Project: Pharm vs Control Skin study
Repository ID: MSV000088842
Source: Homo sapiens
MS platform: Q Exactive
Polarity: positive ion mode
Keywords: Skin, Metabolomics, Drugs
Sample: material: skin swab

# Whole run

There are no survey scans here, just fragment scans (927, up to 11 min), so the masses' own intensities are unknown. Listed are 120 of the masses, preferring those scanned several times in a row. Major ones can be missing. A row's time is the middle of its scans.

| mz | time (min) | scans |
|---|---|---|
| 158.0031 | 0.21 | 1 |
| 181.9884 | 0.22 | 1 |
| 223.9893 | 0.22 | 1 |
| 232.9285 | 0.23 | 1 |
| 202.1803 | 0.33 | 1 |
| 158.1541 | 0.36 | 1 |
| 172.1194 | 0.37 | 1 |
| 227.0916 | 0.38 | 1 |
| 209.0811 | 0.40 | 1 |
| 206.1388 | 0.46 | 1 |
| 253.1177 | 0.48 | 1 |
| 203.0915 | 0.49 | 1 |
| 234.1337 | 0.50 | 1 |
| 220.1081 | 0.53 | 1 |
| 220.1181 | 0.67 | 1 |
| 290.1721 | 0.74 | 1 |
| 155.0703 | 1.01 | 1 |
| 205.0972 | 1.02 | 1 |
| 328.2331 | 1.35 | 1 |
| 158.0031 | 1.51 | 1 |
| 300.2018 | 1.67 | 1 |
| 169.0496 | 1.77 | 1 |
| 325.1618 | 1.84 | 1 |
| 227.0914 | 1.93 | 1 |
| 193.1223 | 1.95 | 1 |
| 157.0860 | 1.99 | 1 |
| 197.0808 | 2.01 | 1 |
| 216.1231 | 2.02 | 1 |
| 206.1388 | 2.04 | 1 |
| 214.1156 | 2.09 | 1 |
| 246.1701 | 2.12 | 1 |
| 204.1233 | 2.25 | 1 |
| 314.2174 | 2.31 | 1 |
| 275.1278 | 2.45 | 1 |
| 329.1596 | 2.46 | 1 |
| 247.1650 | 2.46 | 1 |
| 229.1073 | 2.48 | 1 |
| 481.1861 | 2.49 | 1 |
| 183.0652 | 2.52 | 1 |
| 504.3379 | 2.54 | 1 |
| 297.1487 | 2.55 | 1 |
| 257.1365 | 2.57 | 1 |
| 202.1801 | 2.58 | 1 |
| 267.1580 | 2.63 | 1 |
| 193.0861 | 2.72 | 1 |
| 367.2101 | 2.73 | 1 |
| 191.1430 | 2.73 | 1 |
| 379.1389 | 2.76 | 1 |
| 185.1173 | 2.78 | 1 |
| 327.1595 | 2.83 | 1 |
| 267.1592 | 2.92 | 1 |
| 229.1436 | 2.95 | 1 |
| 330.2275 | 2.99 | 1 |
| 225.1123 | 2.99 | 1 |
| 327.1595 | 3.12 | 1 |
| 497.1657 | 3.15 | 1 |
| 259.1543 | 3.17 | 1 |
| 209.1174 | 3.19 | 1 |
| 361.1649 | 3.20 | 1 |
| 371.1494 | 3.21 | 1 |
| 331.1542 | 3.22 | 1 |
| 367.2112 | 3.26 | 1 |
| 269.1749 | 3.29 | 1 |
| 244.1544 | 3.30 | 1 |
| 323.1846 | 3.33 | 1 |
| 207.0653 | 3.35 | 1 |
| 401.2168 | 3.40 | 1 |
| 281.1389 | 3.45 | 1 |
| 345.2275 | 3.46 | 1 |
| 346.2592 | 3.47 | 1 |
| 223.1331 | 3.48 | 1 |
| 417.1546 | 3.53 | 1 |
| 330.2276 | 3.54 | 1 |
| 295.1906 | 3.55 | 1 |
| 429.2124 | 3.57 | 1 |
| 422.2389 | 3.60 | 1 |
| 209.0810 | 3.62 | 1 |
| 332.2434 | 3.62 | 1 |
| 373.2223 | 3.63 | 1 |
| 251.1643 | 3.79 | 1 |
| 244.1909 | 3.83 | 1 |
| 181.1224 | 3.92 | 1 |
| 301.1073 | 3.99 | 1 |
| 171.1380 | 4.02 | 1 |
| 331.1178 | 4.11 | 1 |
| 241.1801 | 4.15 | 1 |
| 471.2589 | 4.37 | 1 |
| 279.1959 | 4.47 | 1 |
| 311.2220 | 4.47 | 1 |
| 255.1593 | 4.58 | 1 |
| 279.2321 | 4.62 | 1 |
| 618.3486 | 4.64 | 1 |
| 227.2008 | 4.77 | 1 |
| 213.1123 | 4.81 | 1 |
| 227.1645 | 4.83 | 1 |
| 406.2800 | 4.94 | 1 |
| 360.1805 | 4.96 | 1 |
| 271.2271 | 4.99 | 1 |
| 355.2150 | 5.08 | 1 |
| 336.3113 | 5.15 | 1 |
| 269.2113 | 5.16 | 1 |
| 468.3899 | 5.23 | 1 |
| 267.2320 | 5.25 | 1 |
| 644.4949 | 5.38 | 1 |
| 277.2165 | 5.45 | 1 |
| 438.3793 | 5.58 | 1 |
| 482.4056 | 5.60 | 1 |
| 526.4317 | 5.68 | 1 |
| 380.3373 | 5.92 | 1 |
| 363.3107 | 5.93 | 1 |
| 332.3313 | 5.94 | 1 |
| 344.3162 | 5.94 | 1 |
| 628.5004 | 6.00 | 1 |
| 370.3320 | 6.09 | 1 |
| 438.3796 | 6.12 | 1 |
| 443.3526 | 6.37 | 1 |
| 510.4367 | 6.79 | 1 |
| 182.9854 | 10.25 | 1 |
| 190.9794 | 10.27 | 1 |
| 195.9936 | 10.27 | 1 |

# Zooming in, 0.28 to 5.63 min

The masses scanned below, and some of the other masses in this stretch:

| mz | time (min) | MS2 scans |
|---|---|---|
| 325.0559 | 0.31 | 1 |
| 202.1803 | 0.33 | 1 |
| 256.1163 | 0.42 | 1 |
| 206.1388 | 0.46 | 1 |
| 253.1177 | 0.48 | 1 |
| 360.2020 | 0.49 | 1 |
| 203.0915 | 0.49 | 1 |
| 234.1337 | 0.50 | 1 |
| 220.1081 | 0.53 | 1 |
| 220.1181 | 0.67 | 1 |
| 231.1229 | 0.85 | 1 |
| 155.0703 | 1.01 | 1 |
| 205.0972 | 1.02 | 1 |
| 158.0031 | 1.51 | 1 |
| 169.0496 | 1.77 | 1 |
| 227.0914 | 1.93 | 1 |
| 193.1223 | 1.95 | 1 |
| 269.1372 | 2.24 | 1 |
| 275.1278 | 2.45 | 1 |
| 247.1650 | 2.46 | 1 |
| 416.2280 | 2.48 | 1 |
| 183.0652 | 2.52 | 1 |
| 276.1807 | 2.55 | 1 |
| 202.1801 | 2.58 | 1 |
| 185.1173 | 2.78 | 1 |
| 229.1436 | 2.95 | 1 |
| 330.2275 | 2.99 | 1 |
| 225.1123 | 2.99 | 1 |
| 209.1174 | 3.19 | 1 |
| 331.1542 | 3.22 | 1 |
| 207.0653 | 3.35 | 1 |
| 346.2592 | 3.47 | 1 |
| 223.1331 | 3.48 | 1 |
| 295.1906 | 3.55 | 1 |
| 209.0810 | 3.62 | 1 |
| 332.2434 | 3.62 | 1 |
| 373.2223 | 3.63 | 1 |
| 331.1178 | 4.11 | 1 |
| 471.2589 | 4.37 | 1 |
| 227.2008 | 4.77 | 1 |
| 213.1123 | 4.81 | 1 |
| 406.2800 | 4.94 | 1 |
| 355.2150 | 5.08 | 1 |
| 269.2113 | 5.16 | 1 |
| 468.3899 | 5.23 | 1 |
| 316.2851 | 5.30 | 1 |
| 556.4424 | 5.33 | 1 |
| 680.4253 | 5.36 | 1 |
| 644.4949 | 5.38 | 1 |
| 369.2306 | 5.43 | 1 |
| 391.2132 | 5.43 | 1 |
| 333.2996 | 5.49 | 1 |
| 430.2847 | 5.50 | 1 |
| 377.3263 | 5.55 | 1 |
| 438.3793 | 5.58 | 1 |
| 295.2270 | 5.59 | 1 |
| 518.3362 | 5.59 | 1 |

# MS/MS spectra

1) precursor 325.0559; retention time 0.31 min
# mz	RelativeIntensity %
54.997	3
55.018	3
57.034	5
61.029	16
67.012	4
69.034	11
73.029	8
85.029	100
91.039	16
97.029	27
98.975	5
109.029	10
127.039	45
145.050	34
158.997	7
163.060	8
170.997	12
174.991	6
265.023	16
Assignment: Level 4: C14H13O9+.
Peaks:
  145.050: C6H9O4+ (loss of C8H4O5)
  127.039: C6H7O3+ (loss of C8H6O6)
  109.029: C6H5O2+
  97.029: C5H5O2+
  91.039: C3H7O3+
  85.029: C4H5O2+
  73.029: C3H5O2+
  69.034: C4H5O+
  61.029: C2H5O2+
  57.034: C3H5O+

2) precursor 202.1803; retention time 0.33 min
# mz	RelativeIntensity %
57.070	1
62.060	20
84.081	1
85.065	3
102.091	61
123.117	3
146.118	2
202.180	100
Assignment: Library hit: 4-Hydroxy-1-(2-hydroxyethyl)-2,2,6,6-tetramethylpiperidine; C11H23NO2; [M+H]+; CC1(C)CC(O)CC(C)(C)N1CCO. Isomers are not excluded.
Peaks:
  202.180: C11H24NO2+ (precursor)
  146.118: C7H16NO2+ (loss of C4H8)
  123.117: C9H15+
  102.091: C5H12NO+ (loss of C6H12O)
  85.065: C5H9O+ (loss of C6H15NO)
  84.081: C5H10N+ tetrahydropyridinium (piperidine type)
  62.060: C2H8NO+ (loss of C9H16O)

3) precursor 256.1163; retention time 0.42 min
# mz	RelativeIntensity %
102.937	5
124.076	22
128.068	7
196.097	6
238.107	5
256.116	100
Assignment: Likely formula C10H19NO5 ([M+Na]+, ion C10H19NNaO5+). Another ion of the same compound would help confirm this.
Peaks:
  256.116: C10H19NNaO5+ (precursor)
  196.097: C10H14NO3+
  128.068: C4H11NNaO2+ (loss of C6H8O3)
  124.076: C7H10NO+

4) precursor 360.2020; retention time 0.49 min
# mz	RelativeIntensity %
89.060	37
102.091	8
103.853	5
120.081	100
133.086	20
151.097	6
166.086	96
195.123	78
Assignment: Precursor ion composition C17H30NO7+; no structure assigned.
Peaks:
  195.123: C8H19O5+ (loss of C9H11NO2)
  166.086: C9H12NO2+ (loss of C8H18O5)
  151.097: C6H15O4+
  133.086: C6H13O3+
  89.060: C4H9O2+

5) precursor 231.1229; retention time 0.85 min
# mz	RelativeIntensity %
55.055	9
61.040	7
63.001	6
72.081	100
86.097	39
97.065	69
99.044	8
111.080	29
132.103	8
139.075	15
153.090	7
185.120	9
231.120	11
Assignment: By mass alone: 111.080 C7H11O+, 99.044 C5H7O2+, 97.065 C6H9O+, 86.097 C5H12N+, 72.081 C4H10N+. No confident formula. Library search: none.

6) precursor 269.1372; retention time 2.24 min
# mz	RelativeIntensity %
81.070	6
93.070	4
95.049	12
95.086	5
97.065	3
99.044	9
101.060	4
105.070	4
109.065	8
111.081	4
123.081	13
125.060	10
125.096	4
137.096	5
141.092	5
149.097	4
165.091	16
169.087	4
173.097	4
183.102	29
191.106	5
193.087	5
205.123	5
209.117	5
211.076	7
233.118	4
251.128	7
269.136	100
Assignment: Tentative composition C12H22NaO5+. Another ion of the same compound would help confirm this.
Peaks:
  269.136: C12H22NaO5+ (precursor)
  209.117: C12H17O3+
  191.106: C12H15O2+
  183.102: C10H15O3+
  169.087: C9H13O3+
  165.091: C10H13O2+
  149.097: C10H13O+
  137.096: C9H13O+
  125.096: C8H13O+ (loss of C4H9NaO4)
  125.060: C7H9O2+
  123.081: C8H11O+
  111.081: C7H11O+ (loss of C5H11NaO4)
  109.065: C7H9O+
  105.070: C8H9+
  101.060: C5H9O2+ (loss of C7H13NaO3)
  99.044: C5H7O2+ (loss of C7H15NaO3)
  97.065: C6H9O+ (loss of C6H13NaO4)
  95.086: C7H11+ (loss of C5H11NaO5)
  95.049: C6H7O+
  93.070: C7H9+
  81.070: C6H9+ (loss of C6H13NaO5)

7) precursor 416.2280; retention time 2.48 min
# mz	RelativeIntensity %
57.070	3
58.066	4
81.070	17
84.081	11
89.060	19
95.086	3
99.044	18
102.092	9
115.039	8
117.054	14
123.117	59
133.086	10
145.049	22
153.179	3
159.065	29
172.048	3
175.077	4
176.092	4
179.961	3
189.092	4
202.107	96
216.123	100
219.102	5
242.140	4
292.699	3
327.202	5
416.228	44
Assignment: Likely formula C20H33NO8 ([M+H]+, ion C20H34NO8+).
Peaks:
  416.228: C20H34NO8+ (precursor)
  327.202: C14H31O8+ (loss of C6H3N)
  219.102: C13H15O3+
  216.123: C10H18NO4+
  202.107: C9H16NO4+
  159.065: C7H11O4+
  145.049: C6H9O4+
  133.086: C6H13O3+
  123.117: C9H15+
  117.054: C5H9O3+
  115.039: C5H7O3+
  102.092: C5H12NO+
  99.044: C5H7O2+
  89.060: C4H9O2+
  84.081: C5H10N+
  81.070: C6H9+

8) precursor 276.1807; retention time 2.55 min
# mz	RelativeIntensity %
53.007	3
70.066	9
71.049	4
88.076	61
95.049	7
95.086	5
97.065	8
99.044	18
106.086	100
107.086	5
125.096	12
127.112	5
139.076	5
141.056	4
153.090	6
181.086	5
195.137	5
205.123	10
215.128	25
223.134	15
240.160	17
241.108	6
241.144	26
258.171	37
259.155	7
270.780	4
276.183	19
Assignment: Likely formula C13H25NO5 ([M+H]+, ion C13H26NO5+).
Ranked candidates for C13H25NO5 [M+H]+:
  O=C(O)CCCCCCCC(=O)OCCNCCO (in silico) 0.19
  O=C(O)CCCCCCCC(=O)N(CCO)CCO (in silico) 0.05
  other 0.76
Peaks:
  276.183: C13H26NO5+ (precursor)
  258.171: C13H24NO4+ (loss of H2O)
  241.144: C13H21O4+ (loss of H2O + NH3)
  240.160: C13H22NO3+ (loss of 2 H2O)
  223.134: C13H19O3+ (loss of 2 H2O + NH3)
  215.128: C11H19O4+ (loss of C2H7NO)
  205.123: C13H17O2+
  195.137: C12H19O2+
  181.086: C10H13O3+
  141.056: C7H9O3+
  139.076: C8H11O2+
  127.112: C8H15O+ (loss of C5H11NO4)
  125.096: C8H13O+ (loss of C5H13NO4)
  107.086: C8H11+
  106.086: C4H12NO2+ (loss of C9H14O3)
  99.044: C5H7O2+ (loss of C8H19NO3)
  97.065: C6H9O+ (loss of C7H17NO4)
  95.086: C7H11+ (loss of C6H15NO5)
  95.049: C6H7O+
  88.076: C4H10NO+ (loss of C9H16O4)
  71.049: C4H7O+
  70.066: C4H8N+

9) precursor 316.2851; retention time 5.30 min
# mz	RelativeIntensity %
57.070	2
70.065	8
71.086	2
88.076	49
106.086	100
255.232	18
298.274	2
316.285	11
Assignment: Likely N,N-bis(2-hydroxyethyl)tetradecanamide, CCCCCCCCCCCCCC(=O)N(CCO)CCO or a close isomer (C18H37NO3, [M+H]+). Class: Fatty Acyls.
Peaks:
  316.285: C18H38NO3+ (precursor)
  255.232: C16H31O2+ (loss of C2H7NO)
  106.086: C4H12NO2+
  88.076: C4H10NO+
  70.065: C4H8N+

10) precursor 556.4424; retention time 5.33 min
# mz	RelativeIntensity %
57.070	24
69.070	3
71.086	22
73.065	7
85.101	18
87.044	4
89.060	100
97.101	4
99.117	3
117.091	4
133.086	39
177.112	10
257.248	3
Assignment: Likely Octaethylene glycol monododecyl ether, CCCCCCCCCCCCOCCOCCOCCOCCOCCOCCOCCOCCO or a close isomer (C28H58O9, [M+NH4]+). Class: Organooxygen compounds.
Peaks:
  177.112: C8H17O4+
  133.086: C6H13O3+
  117.091: C6H13O2+
  97.101: C7H13+
  89.060: C4H9O2+
  87.044: C4H7O2+
  85.101: C6H13+
  73.065: C4H9O+
  71.086: C5H11+
  57.070: C4H9+

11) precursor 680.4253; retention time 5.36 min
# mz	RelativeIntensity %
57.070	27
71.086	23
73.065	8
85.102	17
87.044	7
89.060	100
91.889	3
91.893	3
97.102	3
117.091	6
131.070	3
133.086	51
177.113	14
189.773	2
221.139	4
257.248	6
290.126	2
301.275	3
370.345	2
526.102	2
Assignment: [M+NH4]+ of C30H62O13S; a weak lead is CCCCCCCCCCCCOCCOCCOCCOCCOCCOCCOCCOCCOCCOS(=O)(=O)O or something close to it. Class: Organic sulfuric acids and derivatives.
Peaks:
  257.248: C16H33O2+
  177.113: C8H17O4+
  133.086: C6H13O3+
  117.091: C6H13O2+
  89.060: C4H9O2+
  87.044: C4H7O2+
  85.102: C6H13+
  73.065: C4H9O+
  71.086: C5H11+
  57.070: C4H9+

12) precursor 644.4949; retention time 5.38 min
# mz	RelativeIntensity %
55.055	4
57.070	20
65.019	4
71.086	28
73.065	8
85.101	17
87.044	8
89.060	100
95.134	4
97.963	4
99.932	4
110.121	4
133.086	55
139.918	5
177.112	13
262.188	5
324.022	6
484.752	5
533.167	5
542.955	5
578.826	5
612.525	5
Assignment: [M+NH4]+ of C32H66O11; a weak lead is CCCCCCCCCCCCOCCOCCOCCOCCOCCOCCOCCOCCOCCOCCO or something close to it.
Peaks:
  177.112: C8H17O4+
  133.086: C6H13O3+
  89.060: C4H9O2+
  87.044: C4H7O2+
  85.101: C6H13+
  73.065: C4H9O+
  71.086: C5H11+
  57.070: C4H9+

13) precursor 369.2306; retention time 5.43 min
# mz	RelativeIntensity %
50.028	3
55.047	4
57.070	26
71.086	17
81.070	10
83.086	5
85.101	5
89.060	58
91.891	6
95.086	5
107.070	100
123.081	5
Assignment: [M+H]+ of C17H36O6S; a weak lead is 2-(2-tridecoxyethoxy)ethyl hydrogen sulfate, CCCCCCCCCCCCCOCCOCCOS(=O)(=O)O or something close to it. Class: Organic sulfuric acids and derivatives.
Peaks:
  123.081: C8H11O+
  107.070: C4H11O3+
  95.086: C7H11+
  89.060: C4H9O2+
  85.101: C6H13+
  83.086: C6H11+
  81.070: C6H9+
  71.086: C5H11+
  57.070: C4H9+

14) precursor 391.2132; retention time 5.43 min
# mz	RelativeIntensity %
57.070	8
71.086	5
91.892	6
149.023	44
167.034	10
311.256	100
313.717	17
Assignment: Comes out with scan 13, and together they fit one molecule, C17H36O6S, as [M+H]+ there and [M+Na]+ here. [M+Na]+ of C17H36O6S; a weak lead is 2-(2-tridecoxyethoxy)ethyl hydrogen sulfate, CCCCCCCCCCCCCOCCOCCOS(=O)(=O)O or something close to it. Class: Organic sulfuric acids and derivatives. Another ion of the same compound would help confirm this.
Peaks:
  311.256: C17H36NaO3+ (loss of SO3)
  71.086: C5H11+
  57.070: C4H9+

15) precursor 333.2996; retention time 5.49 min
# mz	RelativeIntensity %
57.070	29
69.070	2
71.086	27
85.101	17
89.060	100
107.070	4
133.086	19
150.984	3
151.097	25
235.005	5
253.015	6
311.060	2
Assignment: [M+H]+ of C19H40O4; a weak lead is 2-[2-(2-tridecoxyethoxy)ethoxy]ethanol, CCCCCCCCCCCCCOCCOCCOCCO or something close to it. Class: Organooxygen compounds.
Peaks:
  151.097: C6H15O4+ (loss of C13H26)
  107.070: C4H11O3+
  85.101: C6H13+
  71.086: C5H11+
  57.070: C4H9+

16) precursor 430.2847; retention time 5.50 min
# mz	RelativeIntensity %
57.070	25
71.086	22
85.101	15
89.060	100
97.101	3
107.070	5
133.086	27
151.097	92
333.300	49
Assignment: Likely 2-[2-(2-tridecoxyethoxy)ethoxy]ethyl hydrogen sulfate, CCCCCCCCCCCCCOCCOCCOCCOS(=O)(=O)O or a close isomer (C19H40O7S, [M+NH4]+). Class: Organic sulfuric acids and derivatives.
Peaks:
  333.300: C19H41O4+ (loss of H3NO3S)
  151.097: C6H15O4+
  133.086: C6H13O3+
  107.070: C4H11O3+
  89.060: C4H9O2+
  85.101: C6H13+
  71.086: C5H11+
  57.070: C4H9+

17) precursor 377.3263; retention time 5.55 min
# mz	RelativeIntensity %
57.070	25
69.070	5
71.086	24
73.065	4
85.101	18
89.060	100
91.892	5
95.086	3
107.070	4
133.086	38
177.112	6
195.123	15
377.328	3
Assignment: [M+H]+ of C21H44O5; a weak lead is 2-[2-[2-(2-tridecoxyethoxy)ethoxy]ethoxy]ethanol, CCCCCCCCCCCCCOCCOCCOCCOCCO or something close to it. Class: Organooxygen compounds.
Peaks:
  377.328: C21H45O5+ (precursor)
  195.123: C8H19O5+ (loss of C13H26)
  107.070: C4H11O3+
  85.101: C6H13+
  71.086: C5H11+
  69.070: C5H9+
  57.070: C4H9+

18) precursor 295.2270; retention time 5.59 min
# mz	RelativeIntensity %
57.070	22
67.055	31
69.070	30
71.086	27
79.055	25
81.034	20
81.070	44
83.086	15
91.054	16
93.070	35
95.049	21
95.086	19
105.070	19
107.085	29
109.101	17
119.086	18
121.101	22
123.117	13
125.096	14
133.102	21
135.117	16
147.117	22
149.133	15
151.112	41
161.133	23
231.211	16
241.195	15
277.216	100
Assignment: Likely formula C18H30O3 ([M+H]+, ion C18H31O3+). Class: Fatty Acyls.
Peaks:
  277.216: C18H29O2+ (loss of H2O)
  241.195: C18H25+ (loss of 3 H2O)
  231.211: C17H27+ (loss of CH2O2 + H2O)
  161.133: C12H17+ (loss of C6H14O3)
  151.112: C10H15O+ (loss of C8H16O2)
  149.133: C11H17+ (loss of C7H14O3)
  147.117: C11H15+ (loss of C7H16O3)
  135.117: C10H15+ (loss of C8H16O3)
  133.102: C10H13+ (loss of C8H18O3)
  125.096: C8H13O+ (loss of C10H18O2)
  123.117: C9H15+ (loss of C9H16O3)
  121.101: C9H13+ (loss of C9H18O3)
  119.086: C9H11+ (loss of C9H20O3)
  109.101: C8H13+ (loss of C10H18O3)
  107.085: C8H11+ (loss of C10H20O3)
  105.070: C8H9+ (loss of C10H22O3)
  95.086: C7H11+
  95.049: C6H7O+
  93.070: C7H9+
  91.054: C7H7+
  83.086: C6H11+
  81.070: C6H9+
  81.034: C5H5O+
  79.055: C6H7+
  71.086: C5H11+
  69.070: C5H9+
  67.055: C5H7+
  57.070: C4H9+

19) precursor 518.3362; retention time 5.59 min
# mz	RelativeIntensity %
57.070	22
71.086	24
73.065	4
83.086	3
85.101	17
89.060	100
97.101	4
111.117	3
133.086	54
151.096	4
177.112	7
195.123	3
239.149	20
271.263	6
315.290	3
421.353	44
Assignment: [M+NH4]+ of C23H48O9S; a weak lead is CCCCCCCCCCCCCOCCOCCOCCOCCOCCOS(=O)(=O)O or something close to it.
Peaks:
  421.353: C23H49O6+ (loss of H3NO3S)
  271.263: C17H35O2+
  239.149: C10H23O6+
  177.112: C8H17O4+
  133.086: C6H13O3+
  97.101: C7H13+
  89.060: C4H9O2+
  85.101: C6H13+
  71.086: C5H11+
  57.070: C4H9+

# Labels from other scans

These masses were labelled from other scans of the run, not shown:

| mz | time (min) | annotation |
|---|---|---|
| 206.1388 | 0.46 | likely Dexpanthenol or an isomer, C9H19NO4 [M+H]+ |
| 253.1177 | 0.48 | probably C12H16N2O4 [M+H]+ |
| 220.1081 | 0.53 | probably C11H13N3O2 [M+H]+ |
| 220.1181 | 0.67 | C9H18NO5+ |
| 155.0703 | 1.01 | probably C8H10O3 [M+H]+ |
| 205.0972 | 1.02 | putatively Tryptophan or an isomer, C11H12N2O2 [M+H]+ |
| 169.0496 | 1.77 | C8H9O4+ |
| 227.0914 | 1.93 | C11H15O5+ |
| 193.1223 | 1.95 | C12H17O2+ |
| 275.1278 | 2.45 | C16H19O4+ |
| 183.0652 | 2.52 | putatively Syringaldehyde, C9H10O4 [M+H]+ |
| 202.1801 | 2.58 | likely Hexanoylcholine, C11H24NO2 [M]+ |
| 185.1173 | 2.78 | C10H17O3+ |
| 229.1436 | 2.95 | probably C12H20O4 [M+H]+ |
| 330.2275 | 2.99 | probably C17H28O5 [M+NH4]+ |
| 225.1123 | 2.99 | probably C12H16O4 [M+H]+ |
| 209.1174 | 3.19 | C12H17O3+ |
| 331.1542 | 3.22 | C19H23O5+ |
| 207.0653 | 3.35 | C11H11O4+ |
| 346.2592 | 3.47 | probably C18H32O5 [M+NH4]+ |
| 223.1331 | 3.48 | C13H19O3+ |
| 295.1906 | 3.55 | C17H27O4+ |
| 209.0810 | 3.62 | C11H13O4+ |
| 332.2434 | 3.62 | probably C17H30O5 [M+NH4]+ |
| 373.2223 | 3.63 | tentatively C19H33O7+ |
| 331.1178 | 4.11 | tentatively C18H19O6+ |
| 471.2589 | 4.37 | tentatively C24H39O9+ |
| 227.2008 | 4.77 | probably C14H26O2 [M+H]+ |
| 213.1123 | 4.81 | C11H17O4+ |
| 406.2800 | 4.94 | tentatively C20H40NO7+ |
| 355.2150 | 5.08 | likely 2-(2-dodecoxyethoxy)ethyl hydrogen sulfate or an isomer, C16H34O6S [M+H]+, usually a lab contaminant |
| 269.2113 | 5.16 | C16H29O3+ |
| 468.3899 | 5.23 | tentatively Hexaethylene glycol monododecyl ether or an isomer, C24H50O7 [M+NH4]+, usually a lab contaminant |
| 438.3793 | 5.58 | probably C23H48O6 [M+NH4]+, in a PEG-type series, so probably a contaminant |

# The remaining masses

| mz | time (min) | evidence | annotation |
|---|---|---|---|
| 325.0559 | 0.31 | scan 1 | C14H13O9+ |
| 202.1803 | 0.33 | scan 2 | putatively 4-Hydroxy-1-(2-hydroxyethyl)-2,2,6,6-tetramethylpiperidine, C11H23NO2 [M+H]+, usually a lab contaminant |
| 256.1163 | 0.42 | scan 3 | probably C10H19NO5 [M+Na]+ |
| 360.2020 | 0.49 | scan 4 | C17H30NO7+ |
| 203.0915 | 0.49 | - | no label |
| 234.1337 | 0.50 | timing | probably [M+H]+ of the molecule that gives 256.1163 (C10H19NO5) |
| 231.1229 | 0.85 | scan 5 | no label |
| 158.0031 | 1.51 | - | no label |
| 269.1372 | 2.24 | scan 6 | tentatively C12H22NaO5+ |
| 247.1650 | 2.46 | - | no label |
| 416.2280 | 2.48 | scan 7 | probably C20H33NO8 [M+H]+ |
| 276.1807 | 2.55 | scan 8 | probably C13H25NO5 [M+H]+ |
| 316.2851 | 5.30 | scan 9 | likely N,N-bis(2-hydroxyethyl)tetradecanamide or an isomer, C18H37NO3 [M+H]+, usually a lab contaminant |
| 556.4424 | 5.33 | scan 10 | likely Octaethylene glycol monododecyl ether or an isomer, C28H58O9 [M+NH4]+, usually a lab contaminant |
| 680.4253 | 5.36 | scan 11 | tentatively CCCCCCCCCCCCOCCOCCOCCOCCOCCOCCOCCOCCOCCOS(=O)(=O)O or an isomer, C30H62O13S [M+NH4]+, usually a lab contaminant |
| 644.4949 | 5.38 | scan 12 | tentatively CCCCCCCCCCCCOCCOCCOCCOCCOCCOCCOCCOCCOCCOCCO or an isomer, C32H66O11 [M+NH4]+, usually a lab contaminant |
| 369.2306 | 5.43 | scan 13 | tentatively 2-(2-tridecoxyethoxy)ethyl hydrogen sulfate or an isomer, C17H36O6S [M+H]+, usually a lab contaminant |
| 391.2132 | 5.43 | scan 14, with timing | probably [M+Na]+ of the molecule that gives 369.2306 (tentatively 2-(2-tridecoxyethoxy)ethyl hydrogen sulfate or an isomer), usually a lab contaminant |
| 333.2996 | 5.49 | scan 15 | tentatively 2-[2-(2-tridecoxyethoxy)ethoxy]ethanol or an isomer, C19H40O4 [M+H]+, usually a lab contaminant |
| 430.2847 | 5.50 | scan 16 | likely 2-[2-(2-tridecoxyethoxy)ethoxy]ethyl hydrogen sulfate or an isomer, C19H40O7S [M+NH4]+, usually a lab contaminant |
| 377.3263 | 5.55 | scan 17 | tentatively 2-[2-[2-(2-tridecoxyethoxy)ethoxy]ethoxy]ethanol or an isomer, C21H44O5 [M+H]+, usually a lab contaminant |
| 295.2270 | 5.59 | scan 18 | probably C18H30O3 [M+H]+ |
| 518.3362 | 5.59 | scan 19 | tentatively CCCCCCCCCCCCCOCCOCCOCCOCCOCCOS(=O)(=O)O or an isomer, C23H48O9S [M+NH4]+, usually a lab contaminant |

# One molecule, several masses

- At 0.42 min, 2 masses probably come from one molecule, C10H19NO5: 256.1163 [M+Na]+ and 234.1337 [M+H]+.
- At 5.43 min, 2 masses probably come from one molecule, tentatively 2-(2-tridecoxyethoxy)ethyl hydrogen sulfate or an isomer (C17H36O6S), usually a lab contaminant: 369.2306 [M+H]+ and 391.2132 [M+Na]+.